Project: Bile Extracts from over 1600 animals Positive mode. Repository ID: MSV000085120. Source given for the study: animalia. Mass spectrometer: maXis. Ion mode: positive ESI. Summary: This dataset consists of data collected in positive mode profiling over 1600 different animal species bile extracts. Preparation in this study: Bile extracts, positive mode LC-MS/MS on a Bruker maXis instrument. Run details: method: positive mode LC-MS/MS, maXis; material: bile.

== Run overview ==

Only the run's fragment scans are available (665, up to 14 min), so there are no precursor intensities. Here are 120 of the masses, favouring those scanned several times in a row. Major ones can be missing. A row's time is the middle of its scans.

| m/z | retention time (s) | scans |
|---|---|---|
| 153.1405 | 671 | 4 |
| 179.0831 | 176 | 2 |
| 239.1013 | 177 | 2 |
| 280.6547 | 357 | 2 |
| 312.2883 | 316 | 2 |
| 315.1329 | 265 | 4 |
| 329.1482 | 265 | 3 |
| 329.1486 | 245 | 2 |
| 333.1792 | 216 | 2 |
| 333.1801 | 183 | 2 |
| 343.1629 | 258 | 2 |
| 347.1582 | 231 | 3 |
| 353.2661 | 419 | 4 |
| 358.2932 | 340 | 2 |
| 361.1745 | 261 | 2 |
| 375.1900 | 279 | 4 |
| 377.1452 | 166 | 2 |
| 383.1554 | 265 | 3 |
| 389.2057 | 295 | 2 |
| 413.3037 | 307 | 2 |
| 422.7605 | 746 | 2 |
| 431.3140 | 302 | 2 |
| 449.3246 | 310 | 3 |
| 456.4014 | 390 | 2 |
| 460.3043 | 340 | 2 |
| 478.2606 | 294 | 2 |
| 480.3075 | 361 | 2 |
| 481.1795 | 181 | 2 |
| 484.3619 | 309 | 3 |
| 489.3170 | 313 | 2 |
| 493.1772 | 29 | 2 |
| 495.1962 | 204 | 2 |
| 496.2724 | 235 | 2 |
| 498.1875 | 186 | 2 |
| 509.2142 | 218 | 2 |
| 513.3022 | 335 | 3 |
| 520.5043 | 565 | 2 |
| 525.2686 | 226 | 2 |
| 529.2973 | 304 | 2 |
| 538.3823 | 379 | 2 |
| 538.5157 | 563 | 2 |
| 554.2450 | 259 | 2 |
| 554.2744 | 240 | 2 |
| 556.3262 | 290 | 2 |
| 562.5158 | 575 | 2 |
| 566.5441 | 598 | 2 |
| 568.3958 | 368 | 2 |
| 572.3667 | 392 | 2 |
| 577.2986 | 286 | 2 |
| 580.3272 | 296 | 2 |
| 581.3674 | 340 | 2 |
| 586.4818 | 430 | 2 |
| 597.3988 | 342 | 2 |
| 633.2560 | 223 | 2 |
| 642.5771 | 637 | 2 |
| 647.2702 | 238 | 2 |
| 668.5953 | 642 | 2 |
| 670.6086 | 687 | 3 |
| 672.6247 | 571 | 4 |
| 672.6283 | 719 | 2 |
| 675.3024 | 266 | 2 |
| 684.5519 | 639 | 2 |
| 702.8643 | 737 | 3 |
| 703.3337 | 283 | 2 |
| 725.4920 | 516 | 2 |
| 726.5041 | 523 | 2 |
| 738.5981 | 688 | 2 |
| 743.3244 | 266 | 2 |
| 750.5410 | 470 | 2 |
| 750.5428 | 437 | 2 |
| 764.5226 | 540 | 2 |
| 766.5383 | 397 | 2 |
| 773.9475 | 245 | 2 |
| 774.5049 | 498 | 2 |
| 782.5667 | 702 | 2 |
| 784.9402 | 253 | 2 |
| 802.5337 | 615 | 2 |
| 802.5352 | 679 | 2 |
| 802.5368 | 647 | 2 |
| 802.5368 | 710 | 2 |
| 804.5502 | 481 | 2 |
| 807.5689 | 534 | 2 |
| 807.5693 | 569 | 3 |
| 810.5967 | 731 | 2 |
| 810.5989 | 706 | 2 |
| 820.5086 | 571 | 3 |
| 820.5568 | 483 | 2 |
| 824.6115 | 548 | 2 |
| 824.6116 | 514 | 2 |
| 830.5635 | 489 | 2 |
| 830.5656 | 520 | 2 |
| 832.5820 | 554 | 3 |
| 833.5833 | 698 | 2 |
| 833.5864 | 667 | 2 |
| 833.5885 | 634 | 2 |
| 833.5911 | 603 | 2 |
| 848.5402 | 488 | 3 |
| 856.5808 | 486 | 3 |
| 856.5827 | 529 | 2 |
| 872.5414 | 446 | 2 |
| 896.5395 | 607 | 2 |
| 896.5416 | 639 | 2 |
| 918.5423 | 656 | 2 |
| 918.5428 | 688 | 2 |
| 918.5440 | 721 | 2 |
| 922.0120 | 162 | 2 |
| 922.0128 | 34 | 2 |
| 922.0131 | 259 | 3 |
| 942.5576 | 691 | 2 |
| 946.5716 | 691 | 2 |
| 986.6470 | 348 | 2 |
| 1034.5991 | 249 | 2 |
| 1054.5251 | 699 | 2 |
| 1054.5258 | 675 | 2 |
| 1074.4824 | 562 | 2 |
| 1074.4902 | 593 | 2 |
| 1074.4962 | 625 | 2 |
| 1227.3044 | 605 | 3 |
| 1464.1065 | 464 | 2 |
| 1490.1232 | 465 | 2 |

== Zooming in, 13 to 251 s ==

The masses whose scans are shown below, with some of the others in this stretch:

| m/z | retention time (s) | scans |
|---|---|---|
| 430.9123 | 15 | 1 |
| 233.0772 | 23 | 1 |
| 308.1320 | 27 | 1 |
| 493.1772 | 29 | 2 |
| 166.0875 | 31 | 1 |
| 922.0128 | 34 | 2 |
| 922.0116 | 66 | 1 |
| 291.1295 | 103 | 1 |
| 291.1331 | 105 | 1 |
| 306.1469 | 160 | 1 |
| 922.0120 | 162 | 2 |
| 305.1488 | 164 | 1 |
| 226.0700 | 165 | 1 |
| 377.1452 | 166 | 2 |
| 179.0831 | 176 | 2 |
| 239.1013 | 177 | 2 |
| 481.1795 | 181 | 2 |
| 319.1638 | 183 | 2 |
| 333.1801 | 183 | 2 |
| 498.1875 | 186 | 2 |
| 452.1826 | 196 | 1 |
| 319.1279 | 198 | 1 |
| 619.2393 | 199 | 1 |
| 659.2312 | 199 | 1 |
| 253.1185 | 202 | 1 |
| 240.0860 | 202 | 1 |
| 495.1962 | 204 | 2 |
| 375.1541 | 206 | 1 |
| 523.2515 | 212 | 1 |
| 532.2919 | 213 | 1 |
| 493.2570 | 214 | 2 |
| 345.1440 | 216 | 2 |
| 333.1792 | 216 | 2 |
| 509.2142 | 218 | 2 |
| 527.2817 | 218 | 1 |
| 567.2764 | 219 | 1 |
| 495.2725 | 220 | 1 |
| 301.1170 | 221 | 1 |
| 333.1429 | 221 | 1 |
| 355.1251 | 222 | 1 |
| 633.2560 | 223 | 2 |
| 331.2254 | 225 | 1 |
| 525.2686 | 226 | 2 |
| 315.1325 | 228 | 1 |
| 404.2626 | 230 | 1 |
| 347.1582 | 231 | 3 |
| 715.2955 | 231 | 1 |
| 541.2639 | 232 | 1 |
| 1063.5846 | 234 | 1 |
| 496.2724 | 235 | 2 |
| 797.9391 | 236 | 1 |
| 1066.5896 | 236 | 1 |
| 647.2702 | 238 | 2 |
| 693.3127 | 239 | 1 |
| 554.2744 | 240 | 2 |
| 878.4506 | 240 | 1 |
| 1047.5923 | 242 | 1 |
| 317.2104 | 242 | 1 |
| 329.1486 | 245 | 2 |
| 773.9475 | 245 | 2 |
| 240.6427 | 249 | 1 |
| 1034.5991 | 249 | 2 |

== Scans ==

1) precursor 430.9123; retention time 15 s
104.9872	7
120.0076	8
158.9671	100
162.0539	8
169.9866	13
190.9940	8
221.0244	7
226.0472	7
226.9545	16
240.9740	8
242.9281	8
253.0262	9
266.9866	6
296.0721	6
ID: Reads as salt cluster ion. This scan alone may not settle the call. Confidence 0.64.

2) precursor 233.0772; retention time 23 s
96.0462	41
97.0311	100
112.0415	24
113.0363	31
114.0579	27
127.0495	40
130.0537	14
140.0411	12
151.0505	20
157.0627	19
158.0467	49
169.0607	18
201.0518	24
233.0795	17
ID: Mass differences fit CH4O to 201.0518, CH2O2 + H2O to 169.0607, C2H5NO2 to 158.0467. By mass alone: 127.0495 C5H7N2O2+.

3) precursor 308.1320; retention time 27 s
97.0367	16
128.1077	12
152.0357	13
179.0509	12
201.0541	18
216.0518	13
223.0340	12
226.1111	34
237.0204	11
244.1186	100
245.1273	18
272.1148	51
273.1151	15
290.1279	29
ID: Ion formula probably C12H22NO8+. This scan alone may not settle the call.

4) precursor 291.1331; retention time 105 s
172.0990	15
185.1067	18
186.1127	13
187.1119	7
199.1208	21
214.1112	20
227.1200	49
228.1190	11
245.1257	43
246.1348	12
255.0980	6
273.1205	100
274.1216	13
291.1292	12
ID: The ion is C15H19N2O4+. This scan alone may not settle the call.

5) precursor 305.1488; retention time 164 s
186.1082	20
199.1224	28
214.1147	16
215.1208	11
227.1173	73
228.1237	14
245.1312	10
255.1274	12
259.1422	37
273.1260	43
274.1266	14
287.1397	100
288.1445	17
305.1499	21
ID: Ion formula probably C16H21N2O4+. Confidence 0.58.
Peak formulas, by exact mass: 199.1224: C13H15N2+; 227.1173: C14H15N2O+ (loss of C2H6O3); 228.1237: C11H18NO4+ (loss of C5H3N); 259.1422: C15H19N2O2+ (loss of CH2O2); 287.1397: C16H19N2O3+ (loss of H2O); 305.1499: precursor

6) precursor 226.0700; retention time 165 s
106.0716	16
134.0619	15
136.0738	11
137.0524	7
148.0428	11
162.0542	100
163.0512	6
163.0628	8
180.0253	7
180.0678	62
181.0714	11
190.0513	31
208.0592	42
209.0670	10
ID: The ion is C10H12NO5+. This scan alone may not settle the call.

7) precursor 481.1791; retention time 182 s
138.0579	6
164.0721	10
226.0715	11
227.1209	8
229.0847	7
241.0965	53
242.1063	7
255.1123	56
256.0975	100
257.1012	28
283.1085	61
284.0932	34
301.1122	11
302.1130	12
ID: Ion formula probably C22H29N2O10+. Confidence 0.72.
Peak formulas, by exact mass: 226.0715: C10H12NO5+; 229.0847: C14H13O3+; 241.0965: C14H13N2O2+; 255.1123: C15H15N2O2+; 256.0975: C15H14NO3+; 283.1085: C16H15N2O3+; 284.0932: C19H12N2O+•; 301.1122: C10H21O10+; 302.1130: C17H18O5+•

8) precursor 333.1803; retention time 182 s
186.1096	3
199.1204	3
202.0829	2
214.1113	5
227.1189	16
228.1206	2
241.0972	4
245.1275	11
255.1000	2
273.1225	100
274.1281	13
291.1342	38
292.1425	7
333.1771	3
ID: C18H25N2O4+; most likely C18H24N2O4 as [M+H]+. No structure assigned. Confidence 0.95.
Peak formulas, by exact mass: 227.1189: C14H15N2O+; 245.1275: C14H17N2O2+ (loss of C4H8O2); 273.1225: C15H17N2O3+ (loss of C3H8O); 291.1342: C15H19N2O4+ (loss of C3H6); 333.1771: precursor

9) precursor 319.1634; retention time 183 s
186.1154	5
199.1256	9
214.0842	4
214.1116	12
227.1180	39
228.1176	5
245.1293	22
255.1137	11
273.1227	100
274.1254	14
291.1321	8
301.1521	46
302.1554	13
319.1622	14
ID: C17H23N2O4+; most likely C17H22N2O4 as [M+H]+. No structure assigned. Confidence 0.89.
Peak formulas, by exact mass: 227.1180: C14H15N2O+ (loss of C3H8O3); 245.1293: C14H17N2O2+ (loss of C3H6O2); 255.1137: C15H15N2O2+; 273.1227: C15H17N2O3+ (loss of C2H6O); 291.1321: C15H19N2O4+ (loss of C2H4); 319.1622: precursor

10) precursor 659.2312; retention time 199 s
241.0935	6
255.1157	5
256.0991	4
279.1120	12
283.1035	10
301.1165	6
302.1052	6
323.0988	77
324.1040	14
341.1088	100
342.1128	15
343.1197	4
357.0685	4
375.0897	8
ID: Ion formula probably C32H36N4NaO10+. Confidence 0.54.
Peak formulas, by exact mass: 255.1157: C20H15+; 279.1120: C17H15N2O2+; 375.0897: C14H16N4NaO7+

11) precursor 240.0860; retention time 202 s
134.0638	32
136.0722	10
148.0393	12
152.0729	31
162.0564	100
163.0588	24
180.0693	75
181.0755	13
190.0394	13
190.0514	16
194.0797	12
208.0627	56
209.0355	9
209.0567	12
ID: Ion formula probably C11H14NO5+. This scan alone may not settle the call. Some main peaks are unassigned, so the spectrum may be mixed.

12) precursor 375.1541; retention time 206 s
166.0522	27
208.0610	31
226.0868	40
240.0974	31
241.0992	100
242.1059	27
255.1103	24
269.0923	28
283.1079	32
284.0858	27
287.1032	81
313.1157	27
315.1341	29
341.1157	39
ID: Ion formula probably C19H23N2O6+. Confidence 0.63.
Peak formulas, by exact mass: 166.0522: C11H6N2+•; 208.0610: C10H10NO4+; 226.0868: C14H12NO2+; 240.0974: C12H16O5+•; 242.1059: C14H14N2O2+•; 255.1103: C12H17NO5+•; 269.0923: C15H13N2O3+; 283.1079: C16H15N2O3+ (loss of C3H8O3); 287.1032: C15H15N2O4+ (loss of C4H8O2); 315.1341: C17H19N2O4+ (loss of C2H4O2)
Chance of each structure for C19H22N2O6 [M+H]+: Cc1cc2cc3c(=O)[nH]c(=O)cc-3n(CC(O)C(O)C(O)CO)c2cc1C: 0.11; COCc1cn(C(C)=O)c2cc(OC)c3c(c12)C(=O)C(C)(C(=O)OC)N3C: 0.08; COC(=O)C1=C(CO)NC(C)=C(C(=O)OCC(C)=O)C1c1ccccc1N (in silico): 0.03; none of these: 0.78

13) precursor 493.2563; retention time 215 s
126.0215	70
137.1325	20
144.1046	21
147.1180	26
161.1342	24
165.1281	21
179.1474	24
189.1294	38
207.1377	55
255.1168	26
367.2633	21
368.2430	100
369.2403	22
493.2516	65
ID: By mass alone: 165.1281 C11H17O+, 137.1325 C10H17+.

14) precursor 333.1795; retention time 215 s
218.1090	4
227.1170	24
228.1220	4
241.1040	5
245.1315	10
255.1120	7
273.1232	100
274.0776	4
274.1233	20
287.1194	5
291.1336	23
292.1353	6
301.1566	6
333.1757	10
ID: C18H25N2O4+; most likely C18H24N2O4 as [M+H]+. No structure assigned. Confidence 0.94.
Peak formulas, by exact mass: 227.1170: C14H15N2O+; 255.1120: C15H15N2O2+; 273.1232: C15H17N2O3+ (loss of C3H8O); 291.1336: C15H19N2O4+ (loss of C3H6)

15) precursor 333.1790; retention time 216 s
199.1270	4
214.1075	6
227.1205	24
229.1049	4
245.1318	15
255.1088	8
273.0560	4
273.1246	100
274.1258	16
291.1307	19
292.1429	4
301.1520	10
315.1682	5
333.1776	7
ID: Tentative formulas, best first: C18H25N2O4+ 0.57. If right, neutral C18H24N2O4, [M+H]+. Assuming C18H25N2O4+: assigned product ions: 315.1682 C18H23N2O3+, 273.1246 C15H17N2O3+, 214.1075 C10H16NO4+.

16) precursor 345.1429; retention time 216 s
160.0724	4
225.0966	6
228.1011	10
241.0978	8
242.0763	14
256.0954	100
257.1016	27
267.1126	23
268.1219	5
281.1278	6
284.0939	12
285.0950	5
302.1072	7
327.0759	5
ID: Ion formula probably C18H21N2O5+. Confidence 0.55.
Peak formulas, by exact mass: 228.1011: C14H14NO2+; 241.0978: C14H13N2O2+; 256.0954: C15H14NO3+ (loss of C3H7NO2); 267.1126: C16H15N2O2+ (loss of C2H6O3); 281.1278: C17H17N2O2+ (loss of CH2O2 + H2O)

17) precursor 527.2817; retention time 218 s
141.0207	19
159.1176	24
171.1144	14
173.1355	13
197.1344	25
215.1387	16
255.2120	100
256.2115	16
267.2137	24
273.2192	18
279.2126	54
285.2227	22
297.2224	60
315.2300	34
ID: Ion formula probably C27H43O10+. This scan alone may not settle the call. Confidence 0.74.
Peak formulas, by exact mass: 159.1176: C12H15+; 255.2120: C19H27+; 273.2192: C19H29O+; 285.2227: C20H29O+; 297.2224: C21H29O+; 315.2300: C21H31O2+

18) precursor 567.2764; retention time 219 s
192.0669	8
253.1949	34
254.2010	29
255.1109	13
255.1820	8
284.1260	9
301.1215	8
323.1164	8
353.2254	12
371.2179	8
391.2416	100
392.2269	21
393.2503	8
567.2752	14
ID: Ion formula probably C27H44NaO11+. This scan alone may not settle the call.

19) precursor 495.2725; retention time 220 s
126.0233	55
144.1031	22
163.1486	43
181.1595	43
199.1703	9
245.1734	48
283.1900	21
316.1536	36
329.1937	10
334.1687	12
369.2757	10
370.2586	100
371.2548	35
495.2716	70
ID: C22H43N2O8S+; most likely C22H42N2O8S as [M+H]+. No structure assigned. Confidence 0.84.
Peak formulas, by exact mass: 163.1486: C12H19+; 181.1595: C12H21O+; 199.1703: C12H23O2+; 245.1734: C13H25O4+; 283.1900: C16H27O4+; 334.1687: C15H28NO5S+; 369.2757: C20H37N2O4+; 370.2586: C20H36NO5+; 371.2548: C19H35N2O5+; 495.2716: precursor
Chance of each structure for C22H42N2O8S [M+H]+: C[N+](C)(C)CC(CC(=O)[O-])OC(=O)CCCCCCCCCCCC(=O)NCCS(=O)(=O)O (in silico): 0.21; none of these: 0.79

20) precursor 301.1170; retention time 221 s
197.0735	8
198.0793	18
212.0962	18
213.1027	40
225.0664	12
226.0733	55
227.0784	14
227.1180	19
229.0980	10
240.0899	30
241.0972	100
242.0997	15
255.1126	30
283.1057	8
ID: C16H17N2O4+; most likely C16H16N2O4 as [M+H]+. No structure assigned. Confidence 0.77.
Peak formulas, by exact mass: 198.0793: C12H10N2O+•; 213.1027: C13H13N2O+ (loss of C3H4O3); 225.0664: C13H9N2O2+ (loss of C3H8O2); 226.0733: C13H10N2O2+•; 227.1180: C14H15N2O+ (loss of C2H2O3); 229.0980: C13H13N2O2+ (loss of C3H4O2); 240.0899: C14H12N2O2+•; 241.0972: C14H13N2O2+ (loss of C2H4O2); 255.1126: C15H15N2O2+ (loss of CH2O2); 283.1057: C16H15N2O3+ (loss of H2O)

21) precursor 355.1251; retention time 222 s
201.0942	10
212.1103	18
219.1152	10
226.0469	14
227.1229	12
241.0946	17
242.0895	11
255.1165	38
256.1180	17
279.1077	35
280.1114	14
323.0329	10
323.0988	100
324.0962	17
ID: Ion formula probably C17H20N2NaO5+. This ion alone may not settle the call. Confidence 0.73.
Peak formulas, by exact mass: 226.0469: C11H9NNaO3+; 241.0946: C12H14N2NaO2+; 323.0988: C16H16N2NaO4+ (loss of CH4O)

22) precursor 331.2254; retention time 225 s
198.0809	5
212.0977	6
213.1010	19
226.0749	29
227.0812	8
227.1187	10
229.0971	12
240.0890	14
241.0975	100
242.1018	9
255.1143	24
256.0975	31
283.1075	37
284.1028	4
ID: Ion formula probably C21H31O3+. May be an in-source fragment. Some main peaks are unassigned, so the spectrum may be mixed.

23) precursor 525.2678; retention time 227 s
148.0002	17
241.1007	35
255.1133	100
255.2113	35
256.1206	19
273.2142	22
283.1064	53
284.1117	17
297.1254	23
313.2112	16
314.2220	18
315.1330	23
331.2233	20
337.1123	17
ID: Ion formula probably C27H41O10+. This scan alone may not settle the call. Some main peaks are unassigned, so the spectrum may be mixed.

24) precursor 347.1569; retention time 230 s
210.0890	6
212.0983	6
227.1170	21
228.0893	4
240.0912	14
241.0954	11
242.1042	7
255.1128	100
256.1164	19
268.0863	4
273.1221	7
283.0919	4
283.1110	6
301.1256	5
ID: Ion formula probably C18H23N2O5+. Confidence 0.55.
Peak formulas, by exact mass: 227.1170: C14H15N2O+; 241.0954: C14H13N2O2+; 255.1128: C15H15N2O2+ (loss of C3H8O3); 273.1221: C15H17N2O3+ (loss of C3H6O2)

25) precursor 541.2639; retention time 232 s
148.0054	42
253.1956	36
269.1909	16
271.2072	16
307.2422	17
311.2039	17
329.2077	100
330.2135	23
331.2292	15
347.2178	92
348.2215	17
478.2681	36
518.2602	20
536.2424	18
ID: Ion formula probably C27H41O11+. This scan alone may not settle the call. Some main peaks are unassigned, so the spectrum may be mixed.

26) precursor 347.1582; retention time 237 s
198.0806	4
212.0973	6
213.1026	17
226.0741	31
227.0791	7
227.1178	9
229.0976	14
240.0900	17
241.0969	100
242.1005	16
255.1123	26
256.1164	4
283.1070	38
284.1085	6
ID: C18H23N2O5+; most likely C18H22N2O5 as [M+H]+. No structure assigned. Confidence 0.95.
Peak formulas, by exact mass: 213.1026: C13H13N2O+; 226.0741: C13H10N2O2+•; 227.1178: C14H15N2O+; 229.0976: C13H13N2O2+; 240.0900: C14H12N2O2+•; 241.0969: C14H13N2O2+; 255.1123: C15H15N2O2+ (loss of C3H8O3); 283.1070: C16H15N2O3+

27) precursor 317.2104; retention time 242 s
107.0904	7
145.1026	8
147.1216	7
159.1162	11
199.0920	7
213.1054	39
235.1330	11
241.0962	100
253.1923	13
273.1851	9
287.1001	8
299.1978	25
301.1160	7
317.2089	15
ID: C20H29O3+; most likely C20H28O3 as [M+H]+. No structure assigned. Some main peaks are unassigned, so the spectrum may be mixed.

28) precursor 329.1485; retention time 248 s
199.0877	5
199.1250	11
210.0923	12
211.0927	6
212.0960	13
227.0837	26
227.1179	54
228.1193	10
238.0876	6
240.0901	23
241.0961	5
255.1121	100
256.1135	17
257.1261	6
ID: C18H21N2O4+; most likely C18H20N2O4 as [M+H]+. No structure assigned. Confidence 0.95.
Peak formulas, by exact mass: 210.0923: C14H12NO+; 227.1179: C14H15N2O+; 240.0901: C14H12N2O2+•; 255.1121: C15H15N2O2+ (loss of C3H6O2)

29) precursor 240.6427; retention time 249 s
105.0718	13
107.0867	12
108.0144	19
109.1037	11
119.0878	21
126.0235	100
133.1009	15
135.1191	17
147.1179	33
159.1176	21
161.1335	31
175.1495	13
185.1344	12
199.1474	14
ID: Unassigned.

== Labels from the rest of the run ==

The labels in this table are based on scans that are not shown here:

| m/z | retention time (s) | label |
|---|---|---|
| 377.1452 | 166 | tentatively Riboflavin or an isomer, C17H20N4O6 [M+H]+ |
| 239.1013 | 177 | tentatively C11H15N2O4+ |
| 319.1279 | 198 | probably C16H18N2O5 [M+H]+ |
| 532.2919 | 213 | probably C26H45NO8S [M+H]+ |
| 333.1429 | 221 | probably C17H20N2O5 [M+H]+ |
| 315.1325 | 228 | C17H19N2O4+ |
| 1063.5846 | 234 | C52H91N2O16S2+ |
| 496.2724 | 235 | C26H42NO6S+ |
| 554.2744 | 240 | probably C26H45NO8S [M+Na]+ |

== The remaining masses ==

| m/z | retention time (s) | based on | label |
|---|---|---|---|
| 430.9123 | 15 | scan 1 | probably a salt cluster ion |
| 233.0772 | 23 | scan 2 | unassigned |
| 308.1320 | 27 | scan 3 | tentatively C12H22NO8+ |
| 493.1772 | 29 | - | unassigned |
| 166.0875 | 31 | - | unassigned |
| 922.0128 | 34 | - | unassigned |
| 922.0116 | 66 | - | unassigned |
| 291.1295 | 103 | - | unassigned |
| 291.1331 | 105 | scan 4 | probably C15H19N2O4+ |
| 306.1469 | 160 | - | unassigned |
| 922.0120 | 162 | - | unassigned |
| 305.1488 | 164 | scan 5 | tentatively C16H21N2O4+ |
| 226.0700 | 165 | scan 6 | probably C10H12NO5+ |
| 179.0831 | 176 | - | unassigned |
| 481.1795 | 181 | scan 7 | tentatively C22H29N2O10+ |
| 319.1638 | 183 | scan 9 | probably C17H22N2O4 [M+H]+ |
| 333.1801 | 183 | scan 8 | probably C18H24N2O4 [M+H]+ |
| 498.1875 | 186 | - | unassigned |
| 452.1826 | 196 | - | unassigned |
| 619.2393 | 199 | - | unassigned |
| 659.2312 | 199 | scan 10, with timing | probably [2M+Na]+ of the molecule that gives 319.1279 (C16H18N2O5) |
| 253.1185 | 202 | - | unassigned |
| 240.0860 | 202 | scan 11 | tentatively C11H14NO5+ (the spectrum may be mixed) |
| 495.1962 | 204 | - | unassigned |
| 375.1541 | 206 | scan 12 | tentatively C19H23N2O6+ |
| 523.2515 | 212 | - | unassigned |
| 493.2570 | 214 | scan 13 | unassigned |
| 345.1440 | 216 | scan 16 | tentatively C18H21N2O5+ |
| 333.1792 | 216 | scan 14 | probably C18H24N2O4 [M+H]+ |
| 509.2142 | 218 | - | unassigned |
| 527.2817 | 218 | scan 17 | tentatively C27H43O10+ |
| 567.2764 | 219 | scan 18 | tentatively C27H44NaO11+ |
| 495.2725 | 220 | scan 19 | probably C22H42N2O8S [M+H]+ |
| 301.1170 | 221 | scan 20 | probably C16H16N2O4 [M+H]+ |
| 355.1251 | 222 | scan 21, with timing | probably [M+Na]+ of the molecule that gives 333.1429 (C17H20N2O5) |
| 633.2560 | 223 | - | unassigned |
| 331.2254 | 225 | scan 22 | tentatively C21H31O3+ (the spectrum may be mixed) |
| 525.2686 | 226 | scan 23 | tentatively C27H41O10+ (the spectrum may be mixed) |
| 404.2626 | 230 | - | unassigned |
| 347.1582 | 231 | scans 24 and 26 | probably C18H22N2O5 [M+H]+ |
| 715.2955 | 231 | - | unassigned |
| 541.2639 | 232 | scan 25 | tentatively C27H41O11+ (the spectrum may be mixed) |
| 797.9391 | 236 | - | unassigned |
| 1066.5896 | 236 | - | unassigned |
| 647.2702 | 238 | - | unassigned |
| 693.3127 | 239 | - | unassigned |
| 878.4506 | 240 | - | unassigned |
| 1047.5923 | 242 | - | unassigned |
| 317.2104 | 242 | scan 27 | probably C20H28O3 [M+H]+ (the spectrum may be mixed) |
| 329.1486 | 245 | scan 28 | probably C18H20N2O4 [M+H]+ |
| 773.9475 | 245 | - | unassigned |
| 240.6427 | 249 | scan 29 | unassigned |
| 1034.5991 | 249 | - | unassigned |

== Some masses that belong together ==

- At 198 s, 2 masses probably come from one molecule, C16H18N2O5: 319.1279 [M+H]+ and 659.2312 [2M+Na]+.
- At 221 s, 2 masses probably come from one molecule, C17H20N2O5: 333.1429 [M+H]+ and 355.1251 [M+Na]+.